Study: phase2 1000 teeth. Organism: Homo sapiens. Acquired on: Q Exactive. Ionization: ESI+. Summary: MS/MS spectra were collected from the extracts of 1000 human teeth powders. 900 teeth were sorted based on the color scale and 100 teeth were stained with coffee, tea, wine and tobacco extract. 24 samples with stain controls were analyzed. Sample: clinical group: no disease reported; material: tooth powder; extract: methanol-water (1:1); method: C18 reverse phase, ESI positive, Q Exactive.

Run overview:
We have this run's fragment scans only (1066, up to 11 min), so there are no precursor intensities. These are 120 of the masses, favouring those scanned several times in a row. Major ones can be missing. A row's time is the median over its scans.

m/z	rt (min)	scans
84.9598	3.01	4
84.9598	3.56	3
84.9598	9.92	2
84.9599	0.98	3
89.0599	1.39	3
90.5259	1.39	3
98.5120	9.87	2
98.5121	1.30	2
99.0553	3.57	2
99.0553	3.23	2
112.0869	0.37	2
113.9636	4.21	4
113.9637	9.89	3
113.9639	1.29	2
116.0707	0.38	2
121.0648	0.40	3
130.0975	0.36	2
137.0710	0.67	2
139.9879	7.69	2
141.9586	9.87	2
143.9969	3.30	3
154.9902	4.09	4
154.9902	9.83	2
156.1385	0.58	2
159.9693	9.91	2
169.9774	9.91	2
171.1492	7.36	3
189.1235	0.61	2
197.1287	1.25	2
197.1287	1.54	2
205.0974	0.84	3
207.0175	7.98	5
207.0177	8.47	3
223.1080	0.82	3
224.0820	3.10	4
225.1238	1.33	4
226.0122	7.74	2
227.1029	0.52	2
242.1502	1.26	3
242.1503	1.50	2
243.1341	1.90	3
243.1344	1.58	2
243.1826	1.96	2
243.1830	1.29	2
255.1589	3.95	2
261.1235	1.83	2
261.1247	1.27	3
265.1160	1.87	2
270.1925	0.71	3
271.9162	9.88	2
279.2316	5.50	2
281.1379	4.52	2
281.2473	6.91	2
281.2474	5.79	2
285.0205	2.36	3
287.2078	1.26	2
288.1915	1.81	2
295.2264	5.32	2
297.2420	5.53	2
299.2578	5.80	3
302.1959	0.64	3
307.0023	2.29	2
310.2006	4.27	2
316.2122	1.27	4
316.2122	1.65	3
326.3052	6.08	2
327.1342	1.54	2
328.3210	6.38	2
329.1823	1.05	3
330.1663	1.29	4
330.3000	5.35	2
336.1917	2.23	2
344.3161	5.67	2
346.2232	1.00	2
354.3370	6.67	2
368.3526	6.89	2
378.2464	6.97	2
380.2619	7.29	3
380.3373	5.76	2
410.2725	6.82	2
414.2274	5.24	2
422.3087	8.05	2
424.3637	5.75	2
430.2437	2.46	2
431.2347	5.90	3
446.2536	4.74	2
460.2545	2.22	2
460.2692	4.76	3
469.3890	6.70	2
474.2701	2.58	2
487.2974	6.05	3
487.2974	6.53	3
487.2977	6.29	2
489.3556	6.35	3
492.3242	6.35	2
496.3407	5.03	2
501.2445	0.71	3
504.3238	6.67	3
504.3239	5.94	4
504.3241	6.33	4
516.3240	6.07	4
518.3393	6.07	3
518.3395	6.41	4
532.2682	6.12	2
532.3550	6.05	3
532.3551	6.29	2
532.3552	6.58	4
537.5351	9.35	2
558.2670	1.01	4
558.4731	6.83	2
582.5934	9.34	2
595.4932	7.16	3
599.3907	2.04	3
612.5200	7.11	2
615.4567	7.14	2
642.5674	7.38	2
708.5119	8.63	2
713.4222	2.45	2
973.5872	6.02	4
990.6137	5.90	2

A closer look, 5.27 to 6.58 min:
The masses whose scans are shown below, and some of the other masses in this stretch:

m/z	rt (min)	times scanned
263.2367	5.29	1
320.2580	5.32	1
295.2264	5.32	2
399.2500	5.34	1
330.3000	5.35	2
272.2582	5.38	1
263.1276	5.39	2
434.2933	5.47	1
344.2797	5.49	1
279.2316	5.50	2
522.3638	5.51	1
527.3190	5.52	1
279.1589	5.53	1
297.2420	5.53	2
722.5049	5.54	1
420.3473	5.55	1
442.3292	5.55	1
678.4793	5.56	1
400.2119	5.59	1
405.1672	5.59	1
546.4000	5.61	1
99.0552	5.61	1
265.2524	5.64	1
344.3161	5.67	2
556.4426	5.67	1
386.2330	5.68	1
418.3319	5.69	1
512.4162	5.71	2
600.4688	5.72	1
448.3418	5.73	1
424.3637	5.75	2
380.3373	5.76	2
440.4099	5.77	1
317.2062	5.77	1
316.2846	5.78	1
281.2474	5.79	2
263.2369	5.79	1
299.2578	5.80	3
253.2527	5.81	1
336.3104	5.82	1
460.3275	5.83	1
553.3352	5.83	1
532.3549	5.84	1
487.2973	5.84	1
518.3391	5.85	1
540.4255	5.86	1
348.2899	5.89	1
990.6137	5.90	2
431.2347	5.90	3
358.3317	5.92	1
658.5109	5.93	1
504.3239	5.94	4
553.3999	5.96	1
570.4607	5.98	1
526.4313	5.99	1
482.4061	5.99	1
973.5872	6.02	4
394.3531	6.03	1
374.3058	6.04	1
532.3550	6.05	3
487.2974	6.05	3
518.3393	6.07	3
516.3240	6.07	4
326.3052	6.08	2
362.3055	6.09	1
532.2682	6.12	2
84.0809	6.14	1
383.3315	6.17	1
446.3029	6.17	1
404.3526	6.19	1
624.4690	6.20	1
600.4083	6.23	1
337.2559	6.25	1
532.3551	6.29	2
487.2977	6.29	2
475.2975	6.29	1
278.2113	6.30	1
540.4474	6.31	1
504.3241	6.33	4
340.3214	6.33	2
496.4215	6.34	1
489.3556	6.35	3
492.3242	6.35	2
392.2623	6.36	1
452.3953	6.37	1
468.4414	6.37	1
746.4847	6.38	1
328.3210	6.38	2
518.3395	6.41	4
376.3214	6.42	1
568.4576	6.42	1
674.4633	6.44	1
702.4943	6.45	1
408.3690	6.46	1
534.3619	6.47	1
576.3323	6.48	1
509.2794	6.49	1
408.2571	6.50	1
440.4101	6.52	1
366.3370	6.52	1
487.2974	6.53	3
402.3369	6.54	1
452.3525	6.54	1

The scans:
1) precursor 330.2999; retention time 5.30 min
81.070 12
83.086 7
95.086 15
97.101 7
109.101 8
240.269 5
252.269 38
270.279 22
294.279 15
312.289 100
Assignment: A weak lead: Cer 19:0;O2, C19H39NO3, [M+H]+. Confidence 0.65.
Peaks:
81.070 = C6H9+
83.086 = C6H11+
95.086 = C7H11+
97.101 = C7H13+
109.101 = C8H13+
240.269 = C16H34N+ loss of C3H6O3
252.269 = C17H34N+ loss of C2H6O3
270.279 = C17H36NO+ loss of C2H4O2
294.279 = C19H36NO+ loss of 2 H2O
312.289 = C19H38NO2+ loss of H2O

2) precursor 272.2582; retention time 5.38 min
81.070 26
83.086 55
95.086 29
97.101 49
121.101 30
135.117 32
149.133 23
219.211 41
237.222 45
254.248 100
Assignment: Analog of 16-hydroxypalmitic acid (O=C(O)CCCCCCCCCCCCCCCO); mass difference -0.9840, +HN -O. That gives C16H33NO2 ([M+H]+). Suggests O replaced by NH (such as acid to amide). Treat the relationship as a lead only.
Peaks:
81.070 = C6H9+
83.086 = C6H11+
95.086 = C7H11+
97.101 = C7H13+
121.101 = C9H13+
135.117 = C10H15+
149.133 = C11H17+
219.211 = C16H27+ loss of 2 H2O + NH3
237.222 = C16H29O+ loss of H2O + NH3
254.248 = C16H32NO+ loss of H2O

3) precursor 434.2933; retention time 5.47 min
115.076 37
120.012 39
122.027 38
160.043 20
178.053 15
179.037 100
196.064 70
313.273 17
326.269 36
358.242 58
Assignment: C22H44NO5S+; most likely C22H43NO5S as [M+H]+. No structure assigned. Confidence 0.98.
Peaks:
115.076 = C6H11O2+
120.012 = C3H6NO2S+
122.027 = C3H8NO2S+
160.043 = C6H10NO2S+
178.053 = C6H12NO3S+
179.037 = C6H11O4S+
196.064 = C6H14NO4S+
313.273 = C19H37O3+
326.269 = C19H36NO3+
358.242 = C19H36NO3S+ loss of C3H8O2
Possible structures for C22H43NO5S [M+H]+ (probability):
CCCCCCCCCCCCCCCC(=O)NC(CSCC(O)CO)C(=O)O (0.50)
CCCCCCCCCCCCCCCC(=O)NC(CSC(CO)CO)C(=O)O (0.09)
not listed (0.41)

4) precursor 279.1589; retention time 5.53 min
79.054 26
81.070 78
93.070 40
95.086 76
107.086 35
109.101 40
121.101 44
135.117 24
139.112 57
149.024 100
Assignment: C16H23O4+; most likely C16H22O4 as [M+H]+. No structure assigned. Confidence 1.00.
Peaks:
79.054 = C6H7+
81.070 = C6H9+
93.070 = C7H9+
95.086 = C7H11+
107.086 = C8H11+
109.101 = C8H13+
121.101 = C9H13+
135.117 = C10H15+
139.112 = C9H15O+
149.024 = C8H5O3+
Possible structures for C16H22O4 [M+H]+ (probability):
Dibutyl phthalate, CCCCOC(=O)c1ccccc1C(=O)OCCCC (0.17)
bis(prop-1-ynyl) decanedioate, CC#COC(=O)CCCCCCCCC(=O)OC#CC (0.06)
not listed (0.77)

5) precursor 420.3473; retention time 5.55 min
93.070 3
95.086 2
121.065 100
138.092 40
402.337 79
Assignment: Level 3: related to the [M+H]+ ion of 3-hydroxyhexadecanoyl tyramine, CCCCCCCCCCCCCC(O)CC(=O)NCCc1ccc(O)cc1, with +C2H4 (+28.0313 Da). Formula C26H45NO3, [M+H]+. Probably C2H4 more (chain two carbons longer, or two methyls); the site is not known.
Peaks:
93.070 = C7H9+
95.086 = C7H11+
121.065 = C8H9O+
138.092 = C8H12NO+
402.337 = C26H44NO2+ loss of H2O

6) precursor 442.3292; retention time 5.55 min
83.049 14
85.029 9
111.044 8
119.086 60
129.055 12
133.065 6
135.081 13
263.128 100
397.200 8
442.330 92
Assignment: Appears at about the same time as scan 5, and the two masses fit one molecule, C26H45NO3, as [M+H]+ there and [M+Na]+ here. That would make the ion C26H45NNaO3+.

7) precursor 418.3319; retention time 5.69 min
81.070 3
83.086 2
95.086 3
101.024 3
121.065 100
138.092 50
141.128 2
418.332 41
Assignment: C26H44NO3+; most likely C26H43NO3 as [M+H]+. No structure assigned. Confidence 0.82. Likely class: Phenols.
Peaks:
121.065 = C8H9O+
138.092 = C8H12NO+
418.332 = C26H44NO3+ precursor

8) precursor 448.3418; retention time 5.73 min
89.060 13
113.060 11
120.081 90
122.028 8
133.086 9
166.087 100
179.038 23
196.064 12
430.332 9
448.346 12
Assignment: Ion formula C27H46NO4+; adduct and structure open. Confidence 1.00. Likely class: Carboxylic acids and derivatives.
Peaks:
113.060 = C6H9O2+
120.081 = C8H10N+
166.087 = C9H12NO2+
430.332 = C27H44NO3+ loss of H2O
448.346 = C27H46NO4+ precursor

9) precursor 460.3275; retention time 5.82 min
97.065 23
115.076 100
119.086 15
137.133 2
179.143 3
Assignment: C24H46NO7+; most likely C24H42O7 as [M+NH4]+. No structure assigned. Confidence 0.84.
Peaks:
97.065 = C6H9O+
115.076 = C6H11O2+
119.086 = C9H11+

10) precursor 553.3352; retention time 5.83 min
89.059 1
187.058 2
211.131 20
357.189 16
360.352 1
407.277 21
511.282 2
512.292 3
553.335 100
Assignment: C28H50NaO9+; most likely C28H50O9 as [M+Na]+. No structure assigned. Confidence 0.96. Likely class: Fatty Acyls.
Peaks:
89.059 = C4H9O2+
187.058 = C6H12NaO5+
211.131 = C10H20NaO3+
357.189 = C16H30NaO7+
407.277 = C22H40NaO5+
553.335 = C28H50NaO9+ precursor
Possible structures for C28H50O9 [M+Na]+ (probability):
CCCCCCC=CCC(CC(=O)OC(CCCCCCC)CC(=O)O)OC1OC(C)C(O)C(O)C1O (0.12)
CCCCCCCC=CC(CC(=O)O)OC(=O)CC(CCCCCCC)OC1OC(C)C(O)C(O)C1O (in silico) (0.11)
not listed (0.77)

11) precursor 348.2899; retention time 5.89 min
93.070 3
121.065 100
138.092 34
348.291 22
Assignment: Ion formula C22H38NO2+; adduct and structure open. Confidence 1.00.
Peaks:
121.065 = C8H9O+
138.092 = C8H12NO+
348.291 = C22H38NO2+ precursor

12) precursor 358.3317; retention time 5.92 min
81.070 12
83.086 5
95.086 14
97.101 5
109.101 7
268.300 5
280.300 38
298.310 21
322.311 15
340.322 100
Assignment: [M+H]+ of Cer 21:0;O2, C21H43NO3. Confidence 0.94.
Peaks:
81.070 = C6H9+
83.086 = C6H11+
95.086 = C7H11+
97.101 = C7H13+
109.101 = C8H13+
268.300 = C18H38N+ loss of C3H6O3
280.300 = C19H38N+ loss of C2H6O3
298.310 = C19H40NO+ loss of C2H4O2
322.311 = C21H40NO+ loss of 2 H2O
340.322 = C21H42NO2+ loss of H2O

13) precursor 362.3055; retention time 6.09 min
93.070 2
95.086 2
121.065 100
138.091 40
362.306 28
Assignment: Ion formula C23H40NO2+; adduct and structure open. Confidence 1.00. Likely class: Phenols.
Peaks:
121.065 = C8H9O+
138.091 = C8H12NO+
362.306 = C23H40NO2+ precursor

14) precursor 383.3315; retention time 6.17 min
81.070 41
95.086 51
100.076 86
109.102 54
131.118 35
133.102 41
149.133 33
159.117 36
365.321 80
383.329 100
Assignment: Ion formula C27H43O+; adduct and structure open. Confidence 1.00. Likely class: Steroids and steroid derivatives.
Peaks:
81.070 = C6H9+
95.086 = C7H11+
109.102 = C8H13+
133.102 = C10H13+
149.133 = C11H17+
159.117 = C12H15+
365.321 = C27H41+ loss of H2O
383.329 = C27H43O+ precursor

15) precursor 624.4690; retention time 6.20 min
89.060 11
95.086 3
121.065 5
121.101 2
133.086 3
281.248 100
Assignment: C32H66NO10+; most likely C32H62O10 as [M+NH4]+. No structure assigned. Confidence 0.97. Likely class: Fatty Acyls.
Peaks:
89.060 = C4H9O2+
121.065 = C8H9O+
281.248 = C18H33O2+
Possible structures for C32H62O10 [M+NH4]+ (probability):
CCCCCCC=CCCCCCCCC(=O)OCCOCCOCCOCCOCCOCCOCCOCCO (in silico) (0.18)
not listed (0.82)

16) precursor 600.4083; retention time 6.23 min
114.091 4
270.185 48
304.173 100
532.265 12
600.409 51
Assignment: Ranked ion formulas (unconfirmed): C30H59NNaO9+, score 0.27. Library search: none.

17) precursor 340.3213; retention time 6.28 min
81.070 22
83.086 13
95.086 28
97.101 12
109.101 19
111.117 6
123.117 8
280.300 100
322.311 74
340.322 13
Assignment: C21H42NO2+; most likely C21H41NO2 as [M+H]+. No structure assigned. Confidence 0.91.
Peaks:
81.070 = C6H9+
83.086 = C6H11+
95.086 = C7H11+
97.101 = C7H13+
109.101 = C8H13+
111.117 = C8H15+
123.117 = C9H15+
280.300 = C19H38N+ loss of C2H4O2
322.311 = C21H40NO+ loss of H2O
340.322 = C21H42NO2+ precursor
Possible structures for C21H41NO2 [M+H]+ (probability):
N-[(E,2S,3R)-3-hydroxynonadec-5-en-2-yl]acetamide, CCCCCCCCCCCCCC=CCC(O)C(C)NC(C)=O (0.18)
not listed (0.82)

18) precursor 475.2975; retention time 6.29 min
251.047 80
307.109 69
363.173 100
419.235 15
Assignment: [M+H]+ of C28H43O4P; best candidate, uncertain: bis(2,4-ditert-butylphenyl) hydrogen phosphate, CC(C)(C)c1ccc(OP(=O)(O)Oc2ccc(C(C)(C)C)cc2C(C)(C)C)c(C(C)(C)C)c1. Confidence 0.51. Likely class: Organic phosphoric acids and derivatives.
Peaks:
251.047 = C12H12O4P+
307.109 = C16H20O4P+
363.173 = C20H28O4P+
419.235 = C24H36O4P+ loss of C4H8
Possible structures for C28H43O4P [M+H]+ (probability):
bis(2,4-ditert-butylphenyl) hydrogen phosphate, CC(C)(C)c1ccc(OP(=O)(O)Oc2ccc(C(C)(C)C)cc2C(C)(C)C)c(C(C)(C)C)c1 (0.51)
not listed (0.49)

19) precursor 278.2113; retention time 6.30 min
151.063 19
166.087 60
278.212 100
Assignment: 2-Ethylhexyl 4-(dimethylamino)benzoate, CCCCC(CC)COC(=O)c1ccc(N(C)C)cc1; C17H27NO2, [M+H]+. No standard was run. Confidence 0.93. Likely class: Benzene and substituted derivatives.
Peaks:
151.063 = C8H9NO2+•
166.087 = C9H12NO2+
278.212 = C17H28NO2+ precursor
Possible structures for C17H27NO2 [M+H]+ (probability):
2-Ethylhexyl 4-(dimethylamino)benzoate, CCCCC(CC)COC(=O)c1ccc(N(C)C)cc1 (0.93)
not listed (0.07)

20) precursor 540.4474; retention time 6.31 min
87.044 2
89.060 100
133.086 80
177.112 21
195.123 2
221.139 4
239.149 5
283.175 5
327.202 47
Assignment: [M+NH4]+ of C28H58O8; a weak lead is CCCCCCCCCCCCCCOCCOCCOCCOCCOCCOCCOCCO or something close to it. Confidence 0.61. Likely class: Organooxygen compounds.
Peaks:
239.149 = C10H23O6+
283.175 = C12H27O7+
327.202 = C14H31O8+

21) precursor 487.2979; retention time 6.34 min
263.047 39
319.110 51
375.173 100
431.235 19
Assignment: [M+H]+ of C29H43O4P; best candidate, uncertain: CC(C)(C)c1cc2c(c(C(C)(C)C)c1)OP(=O)(O)Oc1c(cc(C(C)(C)C)cc1C(C)(C)C)C2. Confidence 0.54. Likely class: Organic phosphoric acids and derivatives.
Peaks:
263.047 = C13H12O4P+
319.110 = C17H20O4P+
375.173 = C21H28O4P+
431.235 = C25H36O4P+ loss of C4H8
Possible structures for C29H43O4P [M+H]+ (probability):
CC(C)(C)c1cc2c(c(C(C)(C)C)c1)OP(=O)(O)Oc1c(cc(C(C)(C)C)cc1C(C)(C)C)C2 (0.54)
CC(C)(C)c1ccc2c(C(C)(C)C)c1Cc1c(C(C)(C)C)ccc(c1C(C)(C)C)OP(=O)(O)O2 (0.04)
COP1(=O)Oc2c(cc(C(C)(C)C)cc2C(C)(C)C)-c2cc(C(C)(C)C)cc(C(C)(C)C)c2O1 (0.04)
CC(C)(C)c1cc2c(c(C(C)(C)C)c1)Cc1c(cc(C(C)(C)C)cc1C(C)(C)C)OP(=O)(O)O2 (0.04)
not listed (0.34)

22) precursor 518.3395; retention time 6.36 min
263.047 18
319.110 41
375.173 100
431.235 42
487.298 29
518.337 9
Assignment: Losses from the precursor: CH5N to 487.298. Ranked ion formulas (unconfirmed): C30H49NO4P+, score 0.37. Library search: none.

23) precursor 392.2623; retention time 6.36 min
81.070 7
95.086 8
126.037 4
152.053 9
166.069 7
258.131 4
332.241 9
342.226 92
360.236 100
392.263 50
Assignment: Tentative composition C23H38NO2S+. Confidence 0.51.
Peaks:
81.070 = C6H9+
95.086 = C7H11+
126.037 = C6H8NS+
152.053 = C8H10NS+
166.069 = C9H12NS+
332.241 = C21H34NS+ loss of C2H4O2
342.226 = C22H32NS+
360.236 = C22H34NOS+ loss of CH4O
392.263 = C23H38NO2S+ precursor

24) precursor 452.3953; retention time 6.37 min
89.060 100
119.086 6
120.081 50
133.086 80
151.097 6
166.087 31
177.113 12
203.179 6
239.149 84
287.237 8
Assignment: Ion formula C24H54NO6+; adduct and structure open. Confidence 0.97. Likely class: Organooxygen compounds.
Peaks:
119.086 = C9H11+
151.097 = C6H15O4+
203.179 = C15H23+
239.149 = C10H23O6+

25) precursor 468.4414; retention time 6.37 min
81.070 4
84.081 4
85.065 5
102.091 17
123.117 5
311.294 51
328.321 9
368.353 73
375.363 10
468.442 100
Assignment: [M+H]+ of C29H57NO3; probably CCCCCCCCCCCCCCCCCC(=O)OCCN1C(C)(C)CC(O)CC1(C)C or a near isomer. Confidence 0.70.
Peaks:
81.070 = C6H9+
84.081 = C5H10N+
85.065 = C5H9O+
102.091 = C5H12NO+
123.117 = C9H15+
311.294 = C20H39O2+
328.321 = C20H42NO2+
368.353 = C23H46NO2+
375.363 = C26H47O+
468.442 = C29H58NO3+ precursor

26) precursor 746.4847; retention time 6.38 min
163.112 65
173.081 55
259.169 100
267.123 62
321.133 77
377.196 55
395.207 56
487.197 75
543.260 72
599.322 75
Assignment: C42H68NO10+; most likely C42H64O10 as [M+NH4]+. No structure assigned. Confidence 0.88. Likely class: Benzene and substituted derivatives.
Peaks:
163.112 = C11H15O+
173.081 = C8H13O4+
259.169 = C17H23O2+
267.123 = C14H19O5+
321.133 = C17H21O6+
377.196 = C21H29O6+
395.207 = C21H31O7+
Possible structures for C42H64O10 [M+NH4]+ (probability):
CC(C)(C)c1cc(CCC(=O)OCC(CO)(COC(=O)CCO)COC(=O)CCc2cc(C(C)(C)C)c(O)c(C(C)(C)C)c2)cc(C(C)(C)C)c1O (in silico) (0.06)
CC(C)(C)c1cc(CCC(=O)OCC(CO)(COCCC(=O)O)COC(=O)CCc2cc(C(C)(C)C)c(O)c(C(C)(C)C)c2)cc(C(C)(C)C)c1O (in silico) (0.06)
not listed (0.88)

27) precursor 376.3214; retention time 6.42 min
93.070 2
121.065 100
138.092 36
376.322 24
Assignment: [M+H]+ of C24H41NO2; probably N-[2-(4-hydroxyphenyl)ethyl]hexadecanamide, CCCCCCCCCCCCCCCC(=O)NCCc1ccc(O)cc1 or a near isomer. Confidence 0.85. Likely class: Phenols.
Peaks:
121.065 = C8H9O+
138.092 = C8H12NO+
376.322 = C24H42NO2+ precursor
Possible structures for C24H41NO2 [M+H]+ (probability):
N-[2-(4-hydroxyphenyl)ethyl]hexadecanamide, CCCCCCCCCCCCCCCC(=O)NCCc1ccc(O)cc1 (0.49)
not listed (0.51)

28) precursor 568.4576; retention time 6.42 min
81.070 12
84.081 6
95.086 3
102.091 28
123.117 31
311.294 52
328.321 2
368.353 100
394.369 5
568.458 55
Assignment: Ion formula C33H62NO6+; adduct and structure open. Confidence 0.99. Likely class: Fatty Acyls.
Peaks:
81.070 = C6H9+
84.081 = C5H10N+
102.091 = C5H12NO+
123.117 = C9H15+
311.294 = C20H39O2+
368.353 = C23H46NO2+
394.369 = C25H48NO2+
568.458 = C33H62NO6+ precursor

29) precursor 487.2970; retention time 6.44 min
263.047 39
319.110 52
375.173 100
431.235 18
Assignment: [M+H]+ of C29H43O4P; best candidate, uncertain: CC(C)(C)c1cc2c(c(C(C)(C)C)c1)OP(=O)(O)Oc1c(cc(C(C)(C)C)cc1C(C)(C)C)C2. Confidence 0.54. Likely class: Organic phosphoric acids and derivatives.
Peaks:
263.047 = C13H12O4P+
319.110 = C17H20O4P+
375.173 = C21H28O4P+
431.235 = C25H36O4P+ loss of C4H8
Possible structures for C29H43O4P [M+H]+ (probability):
CC(C)(C)c1cc2c(c(C(C)(C)C)c1)OP(=O)(O)Oc1c(cc(C(C)(C)C)cc1C(C)(C)C)C2 (0.54)
CC(C)(C)c1ccc2c(C(C)(C)C)c1Cc1c(C(C)(C)C)ccc(c1C(C)(C)C)OP(=O)(O)O2 (0.04)
COP1(=O)Oc2c(cc(C(C)(C)C)cc2C(C)(C)C)-c2cc(C(C)(C)C)cc(C(C)(C)C)c2O1 (0.04)
CC(C)(C)c1cc2c(c(C(C)(C)C)c1)Cc1c(cc(C(C)(C)C)cc1C(C)(C)C)OP(=O)(O)O2 (0.04)
not listed (0.34)

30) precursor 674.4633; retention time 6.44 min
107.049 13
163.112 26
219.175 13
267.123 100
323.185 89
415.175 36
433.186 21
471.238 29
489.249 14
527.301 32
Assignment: Likely CC(C)(C)c1cc(CCC(=O)OCC(CO)(CO)COC(=O)CCc2cc(C(C)(C)C)c(O)c(C(C)(C)C)c2)cc(C(C)(C)C)c1O (C39H60O8, [M+NH4]+). Confidence 0.77. Likely class: Benzene and substituted derivatives.
Peaks:
107.049 = C7H7O+ hydroxybenzyl
163.112 = C11H15O+
219.175 = C15H23O+
267.123 = C14H19O5+
323.185 = C18H27O5+
433.186 = C23H29O8+
489.249 = C27H37O8+
Possible structures for C39H60O8 [M+NH4]+ (probability):
CC(C)(C)c1cc(CCC(=O)OCC(CO)(CO)COC(=O)CCc2cc(C(C)(C)C)c(O)c(C(C)(C)C)c2)cc(C(C)(C)C)c1O (0.77)
not listed (0.23)

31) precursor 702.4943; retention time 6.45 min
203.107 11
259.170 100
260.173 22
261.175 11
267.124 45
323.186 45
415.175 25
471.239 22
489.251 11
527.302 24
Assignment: [M+NH4]+ of C41H64O8; a weak lead is COCC(COC)(COC(=O)CCc1cc(C(C)(C)C)c(O)c(C(C)(C)C)c1)COC(=O)CCc1cc(C(C)(C)C)c(O)c(C(C)(C)C)c1 or something close to it. Confidence 0.50.
Peaks:
203.107 = C13H15O2+
259.170 = C17H23O2+
267.124 = C14H19O5+
323.186 = C18H27O5+
489.251 = C27H37O8+

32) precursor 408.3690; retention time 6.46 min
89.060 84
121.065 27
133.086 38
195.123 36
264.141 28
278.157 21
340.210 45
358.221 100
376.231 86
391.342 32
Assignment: Ion formula C22H50NO5+; adduct and structure open. A better scan would help confirm this.

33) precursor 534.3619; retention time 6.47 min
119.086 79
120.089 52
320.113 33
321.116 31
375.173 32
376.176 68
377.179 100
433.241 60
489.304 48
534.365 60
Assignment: Losses from the precursor: C2H7N to 489.304. Fragments with one fitting formula: 119.086 C9H11+. Formula: undetermined. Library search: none.

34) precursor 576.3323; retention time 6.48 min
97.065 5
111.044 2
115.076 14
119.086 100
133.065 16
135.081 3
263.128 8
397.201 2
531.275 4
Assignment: Ranked ion formulas (unconfirmed): C35H46NO6+, score 0.66. Assuming C35H46NO6+: assigned product ions: 531.275 C33H39O6+, 263.128 C15H19O4+, 133.065 C9H9O+, 119.086 C9H11+, 115.076 C6H11O2+, 97.065 C6H9O+. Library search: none.

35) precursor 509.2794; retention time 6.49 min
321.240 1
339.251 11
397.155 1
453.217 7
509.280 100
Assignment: Appears at about the same time as scan 29, and the two masses fit one molecule, C29H43O4P, as [M+H]+ there and [M+Na]+ here. The ion is then C29H43NaO4P+.

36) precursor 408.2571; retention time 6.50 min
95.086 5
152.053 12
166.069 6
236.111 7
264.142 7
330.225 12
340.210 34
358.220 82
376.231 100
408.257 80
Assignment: Tentative composition C23H38NO3S+. Confidence 0.70.
Peaks:
95.086 = C7H11+
152.053 = C8H10NS+
166.069 = C9H12NS+
236.111 = C13H18NOS+
264.142 = C15H22NOS+
330.225 = C21H32NS+ loss of C2H6O3
340.210 = C22H30NS+
358.220 = C22H32NOS+
376.231 = C22H34NO2S+ loss of CH4O
408.257 = C23H38NO3S+ precursor

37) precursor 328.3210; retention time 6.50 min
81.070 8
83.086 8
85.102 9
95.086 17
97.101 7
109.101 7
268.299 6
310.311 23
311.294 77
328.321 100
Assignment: [M+H]+ of C20H41NO2; probably NAE 18:0, CCCCCCCCCCCCCCCCCC(=O)NCCO or a near isomer. Confidence 0.82. Likely class: Organonitrogen compounds.
Peaks:
81.070 = C6H9+
83.086 = C6H11+
85.102 = C6H13+
95.086 = C7H11+
97.101 = C7H13+
109.101 = C8H13+
268.299 = C18H38N+ loss of C2H4O2
310.311 = C20H40NO+ loss of H2O
311.294 = C20H39O2+ loss of NH3
328.321 = C20H42NO2+ precursor

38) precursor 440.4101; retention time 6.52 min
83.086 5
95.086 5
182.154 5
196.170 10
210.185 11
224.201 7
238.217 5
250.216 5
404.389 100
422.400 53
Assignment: C27H54NO3+; most likely C27H53NO3 as [M+H]+. No structure assigned. Confidence 0.84.
Peaks:
83.086 = C6H11+
95.086 = C7H11+
182.154 = C11H20NO+
196.170 = C12H22NO+
210.185 = C13H24NO+
224.201 = C14H26NO+
238.217 = C15H28NO+
404.389 = C27H50NO+ loss of 2 H2O
422.400 = C27H52NO2+ loss of H2O

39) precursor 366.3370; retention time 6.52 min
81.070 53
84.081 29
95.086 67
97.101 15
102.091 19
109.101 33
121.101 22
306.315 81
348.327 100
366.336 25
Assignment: Ion formula C23H44NO2+; adduct and structure open. Confidence 0.98.
Peaks:
81.070 = C6H9+
84.081 = C5H10N+
95.086 = C7H11+
97.101 = C7H13+
102.091 = C5H12NO+
109.101 = C8H13+
121.101 = C9H13+
306.315 = C21H40N+ loss of C2H4O2
348.327 = C23H42NO+ loss of H2O
366.336 = C23H44NO2+ precursor

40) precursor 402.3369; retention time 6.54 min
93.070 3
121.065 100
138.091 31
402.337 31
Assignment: C26H44NO2+; most likely C26H43NO2 as [M+H]+. No structure assigned. Confidence 0.94. Likely class: Phenols.
Peaks:
121.065 = C8H9O+
138.091 = C8H12NO+
402.337 = C26H44NO2+ precursor

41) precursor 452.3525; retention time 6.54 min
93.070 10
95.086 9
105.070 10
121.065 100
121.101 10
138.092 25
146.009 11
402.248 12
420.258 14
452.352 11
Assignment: [M+H]+ of C30H45NO2. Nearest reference: FA 22:4 amide of tyramine; the fit is partial. The chain is known only by its carbons and double bonds.
Peaks:
93.070 = C7H9+
95.086 = C7H11+
105.070 = C8H9+
121.065 = C8H9O+
121.101 = C9H13+
138.092 = C8H12NO+
452.352 = C30H46NO2+ precursor

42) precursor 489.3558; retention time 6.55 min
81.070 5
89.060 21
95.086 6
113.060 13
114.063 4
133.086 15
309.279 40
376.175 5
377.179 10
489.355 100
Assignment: Tentative composition C30H49O5+. Confidence 0.58.
Peaks:
81.070 = C6H9+
95.086 = C7H11+
113.060 = C6H9O2+
309.279 = C20H37O2+
489.355 = C30H49O5+ precursor

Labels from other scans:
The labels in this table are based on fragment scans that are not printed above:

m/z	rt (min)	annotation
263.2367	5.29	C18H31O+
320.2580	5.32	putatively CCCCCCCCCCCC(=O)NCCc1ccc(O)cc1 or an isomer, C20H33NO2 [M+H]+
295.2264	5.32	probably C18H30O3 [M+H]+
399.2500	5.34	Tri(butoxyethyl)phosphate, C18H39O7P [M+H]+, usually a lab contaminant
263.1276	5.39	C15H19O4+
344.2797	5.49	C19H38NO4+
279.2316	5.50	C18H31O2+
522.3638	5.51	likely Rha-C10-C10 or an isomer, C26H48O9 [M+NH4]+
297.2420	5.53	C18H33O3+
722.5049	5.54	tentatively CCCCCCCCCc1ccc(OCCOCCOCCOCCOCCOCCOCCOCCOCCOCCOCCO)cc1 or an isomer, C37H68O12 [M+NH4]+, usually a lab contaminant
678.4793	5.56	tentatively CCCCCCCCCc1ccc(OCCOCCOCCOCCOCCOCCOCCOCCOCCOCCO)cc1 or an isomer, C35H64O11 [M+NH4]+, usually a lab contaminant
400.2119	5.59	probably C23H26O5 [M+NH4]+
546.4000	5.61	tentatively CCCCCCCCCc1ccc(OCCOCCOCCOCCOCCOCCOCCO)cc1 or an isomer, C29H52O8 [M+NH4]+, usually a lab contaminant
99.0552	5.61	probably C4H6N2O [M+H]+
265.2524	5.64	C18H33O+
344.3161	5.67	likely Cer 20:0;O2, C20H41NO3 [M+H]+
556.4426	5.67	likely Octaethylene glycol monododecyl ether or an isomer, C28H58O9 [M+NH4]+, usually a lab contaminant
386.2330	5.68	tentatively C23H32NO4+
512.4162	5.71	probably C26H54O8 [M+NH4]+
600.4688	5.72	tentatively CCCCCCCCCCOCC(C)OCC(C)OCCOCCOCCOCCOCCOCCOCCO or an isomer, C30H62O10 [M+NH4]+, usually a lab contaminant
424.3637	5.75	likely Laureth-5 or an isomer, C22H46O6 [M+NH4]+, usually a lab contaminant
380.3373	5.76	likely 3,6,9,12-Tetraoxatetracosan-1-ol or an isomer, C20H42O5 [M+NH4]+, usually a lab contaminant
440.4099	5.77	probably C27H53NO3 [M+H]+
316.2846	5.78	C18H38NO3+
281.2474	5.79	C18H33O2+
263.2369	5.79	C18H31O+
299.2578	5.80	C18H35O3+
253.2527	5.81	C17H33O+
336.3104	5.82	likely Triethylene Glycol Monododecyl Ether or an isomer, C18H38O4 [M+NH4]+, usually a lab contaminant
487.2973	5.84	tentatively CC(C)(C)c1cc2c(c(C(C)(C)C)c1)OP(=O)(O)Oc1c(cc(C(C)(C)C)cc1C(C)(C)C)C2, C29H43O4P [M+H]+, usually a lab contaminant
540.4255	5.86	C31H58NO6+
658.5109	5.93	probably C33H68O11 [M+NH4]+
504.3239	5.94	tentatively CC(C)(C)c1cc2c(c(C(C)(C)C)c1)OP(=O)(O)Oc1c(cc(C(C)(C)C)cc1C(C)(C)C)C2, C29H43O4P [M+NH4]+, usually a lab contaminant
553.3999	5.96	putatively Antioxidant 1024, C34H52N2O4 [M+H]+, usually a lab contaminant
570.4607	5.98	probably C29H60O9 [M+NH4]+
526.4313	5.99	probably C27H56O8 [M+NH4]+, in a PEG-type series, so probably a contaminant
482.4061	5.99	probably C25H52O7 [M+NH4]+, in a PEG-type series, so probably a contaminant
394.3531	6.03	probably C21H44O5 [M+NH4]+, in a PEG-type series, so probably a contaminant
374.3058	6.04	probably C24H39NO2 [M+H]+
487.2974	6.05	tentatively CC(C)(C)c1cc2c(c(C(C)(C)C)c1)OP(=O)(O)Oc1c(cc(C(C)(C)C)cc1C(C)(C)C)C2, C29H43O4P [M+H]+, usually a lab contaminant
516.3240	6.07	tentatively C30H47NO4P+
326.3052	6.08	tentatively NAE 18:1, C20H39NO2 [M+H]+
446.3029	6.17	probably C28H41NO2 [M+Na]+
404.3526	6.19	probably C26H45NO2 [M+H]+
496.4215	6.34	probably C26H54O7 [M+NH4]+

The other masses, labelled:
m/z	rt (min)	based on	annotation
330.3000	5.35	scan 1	tentatively Cer 19:0;O2, C19H39NO3 [M+H]+
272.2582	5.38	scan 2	probably C16H33NO2 [M+H]+
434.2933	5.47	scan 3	probably C22H43NO5S [M+H]+
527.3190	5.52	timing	probably [M+Na]+ of the molecule that gives 522.3638 (likely Rha-C10-C10 or an isomer)
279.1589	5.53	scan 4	probably C16H22O4 [M+H]+
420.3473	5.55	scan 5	probably C26H45NO3 [M+H]+
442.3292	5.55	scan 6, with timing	probably [M+Na]+ of the molecule that gives 420.3473 (C26H45NO3)
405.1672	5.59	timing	probably [M+Na]+ of the molecule that gives 400.2119 (C23H26O5)
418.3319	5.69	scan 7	probably C26H43NO3 [M+H]+
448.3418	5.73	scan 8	C27H46NO4+
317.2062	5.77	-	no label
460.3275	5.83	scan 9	probably C24H42O7 [M+NH4]+
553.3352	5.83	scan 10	probably C28H50O9 [M+Na]+
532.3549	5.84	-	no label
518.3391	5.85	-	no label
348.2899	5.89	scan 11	C22H38NO2+
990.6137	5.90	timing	probably [2M+NH4]+ of the molecule that gives 487.2973 (C29H43O4P), usually a lab contaminant
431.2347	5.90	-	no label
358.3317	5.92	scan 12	Cer 21:0;O2, C21H43NO3 [M+H]+
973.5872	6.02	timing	probably [2M+H]+ of the molecule that gives 487.2974 (C29H43O4P), usually a lab contaminant
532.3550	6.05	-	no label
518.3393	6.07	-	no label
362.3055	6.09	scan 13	C23H40NO2+
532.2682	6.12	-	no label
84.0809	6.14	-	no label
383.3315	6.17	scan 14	C27H43O+
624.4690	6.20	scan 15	probably C32H62O10 [M+NH4]+
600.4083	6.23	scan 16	no label
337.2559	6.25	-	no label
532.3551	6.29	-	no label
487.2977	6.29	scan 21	tentatively CC(C)(C)c1cc2c(c(C(C)(C)C)c1)OP(=O)(O)Oc1c(cc(C(C)(C)C)cc1C(C)(C)C)C2, C29H43O4P [M+H]+, usually a lab contaminant
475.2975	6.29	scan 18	tentatively bis(2,4-ditert-butylphenyl) hydrogen phosphate, C28H43O4P [M+H]+, usually a lab contaminant
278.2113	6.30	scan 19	2-Ethylhexyl 4-(dimethylamino)benzoate, C17H27NO2 [M+H]+
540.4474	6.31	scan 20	tentatively CCCCCCCCCCCCCCOCCOCCOCCOCCOCCOCCOCCO or an isomer, C28H58O8 [M+NH4]+, usually a lab contaminant
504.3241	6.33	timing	probably [M+NH4]+ of the molecule that gives 487.2977 (C29H43O4P), usually a lab contaminant
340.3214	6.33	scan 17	probably C21H41NO2 [M+H]+
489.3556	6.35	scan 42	tentatively C30H49O5+
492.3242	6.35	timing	probably [M+NH4]+ of the molecule that gives 475.2975 (C28H43O4P), usually a lab contaminant
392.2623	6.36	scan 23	tentatively C23H38NO2S+
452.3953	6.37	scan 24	C24H54NO6+
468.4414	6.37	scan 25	likely CCCCCCCCCCCCCCCCCC(=O)OCCN1C(C)(C)CC(O)CC1(C)C or an isomer, C29H57NO3 [M+H]+, usually a lab contaminant
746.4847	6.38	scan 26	probably C42H64O10 [M+NH4]+
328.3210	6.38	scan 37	likely NAE 18:0 or an isomer, C20H41NO2 [M+H]+
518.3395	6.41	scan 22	no label
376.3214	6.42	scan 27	likely N-[2-(4-hydroxyphenyl)ethyl]hexadecanamide or an isomer, C24H41NO2 [M+H]+
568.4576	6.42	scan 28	C33H62NO6+
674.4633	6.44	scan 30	likely CC(C)(C)c1cc(CCC(=O)OCC(CO)(CO)COC(=O)CCc2cc(C(C)(C)C)c(O)c(C(C)(C)C)c2)cc(C(C)(C)C)c1O, C39H60O8 [M+NH4]+, usually a lab contaminant
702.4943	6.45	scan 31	tentatively COCC(COC)(COC(=O)CCc1cc(C(C)(C)C)c(O)c(C(C)(C)C)c1)COC(=O)CCc1cc(C(C)(C)C)c(O)c(C(C)(C)C)c1 or an isomer, C41H64O8 [M+NH4]+, usually a lab contaminant
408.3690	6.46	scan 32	probably C22H50NO5+
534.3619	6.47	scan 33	no label
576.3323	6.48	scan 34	no label
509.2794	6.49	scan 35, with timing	probably [M+Na]+ of the molecule that gives 487.2974 (C29H43O4P), usually a lab contaminant
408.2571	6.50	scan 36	tentatively C23H38NO3S+
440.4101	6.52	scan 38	probably C27H53NO3 [M+H]+
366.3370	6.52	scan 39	C23H44NO2+
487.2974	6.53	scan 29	tentatively CC(C)(C)c1cc2c(c(C(C)(C)C)c1)OP(=O)(O)Oc1c(cc(C(C)(C)C)cc1C(C)(C)C)C2, C29H43O4P [M+H]+, usually a lab contaminant
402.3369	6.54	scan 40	probably C26H43NO2 [M+H]+
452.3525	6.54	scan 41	tentatively FA 22:4 amide of tyramine or an isomer, C30H45NO2 [M+H]+

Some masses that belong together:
- At 5.51 min, 2 masses probably come from one molecule, likely Rha-C10-C10 or an isomer (C26H48O9): 522.3638 [M+NH4]+ and 527.3190 [M+Na]+.
- At 5.55 min, 2 masses probably come from one molecule, C26H45NO3: 420.3473 [M+H]+ and 442.3292 [M+Na]+.
- At 5.59 min, 2 masses probably come from one molecule, C23H26O5: 400.2119 [M+NH4]+ and 405.1672 [M+Na]+.
- At 5.84 min, 2 masses probably come from one molecule, tentatively CC(C)(C)c1cc2c(c(C(C)(C)C)c1)OP(=O)(O)Oc1c(cc(C(C)(C)C)cc1C(C)(C)C)C2 (C29H43O4P), usually a lab contaminant: 487.2973 [M+H]+ and 990.6137 [2M+NH4]+.
- At 6.05 min, 2 masses probably come from one molecule, tentatively CC(C)(C)c1cc2c(c(C(C)(C)C)c1)OP(=O)(O)Oc1c(cc(C(C)(C)C)cc1C(C)(C)C)C2 (C29H43O4P), usually a lab contaminant: 487.2974 [M+H]+ and 973.5872 [2M+H]+.
- At 6.29 min, 2 masses probably come from one molecule, tentatively CC(C)(C)c1cc2c(c(C(C)(C)C)c1)OP(=O)(O)Oc1c(cc(C(C)(C)C)cc1C(C)(C)C)C2 (C29H43O4P), usually a lab contaminant: 487.2977 [M+H]+ and 504.3241 [M+NH4]+.
- At 6.29 min, 2 masses probably come from one molecule, tentatively bis(2,4-ditert-butylphenyl) hydrogen phosphate (C28H43O4P), usually a lab contaminant: 475.2975 [M+H]+ and 492.3242 [M+NH4]+.
- At 6.53 min, 2 masses probably come from one molecule, tentatively CC(C)(C)c1cc2c(c(C(C)(C)C)c1)OP(=O)(O)Oc1c(cc(C(C)(C)C)cc1C(C)(C)C)C2 (C29H43O4P), usually a lab contaminant: 487.2974 [M+H]+ and 509.2794 [M+Na]+.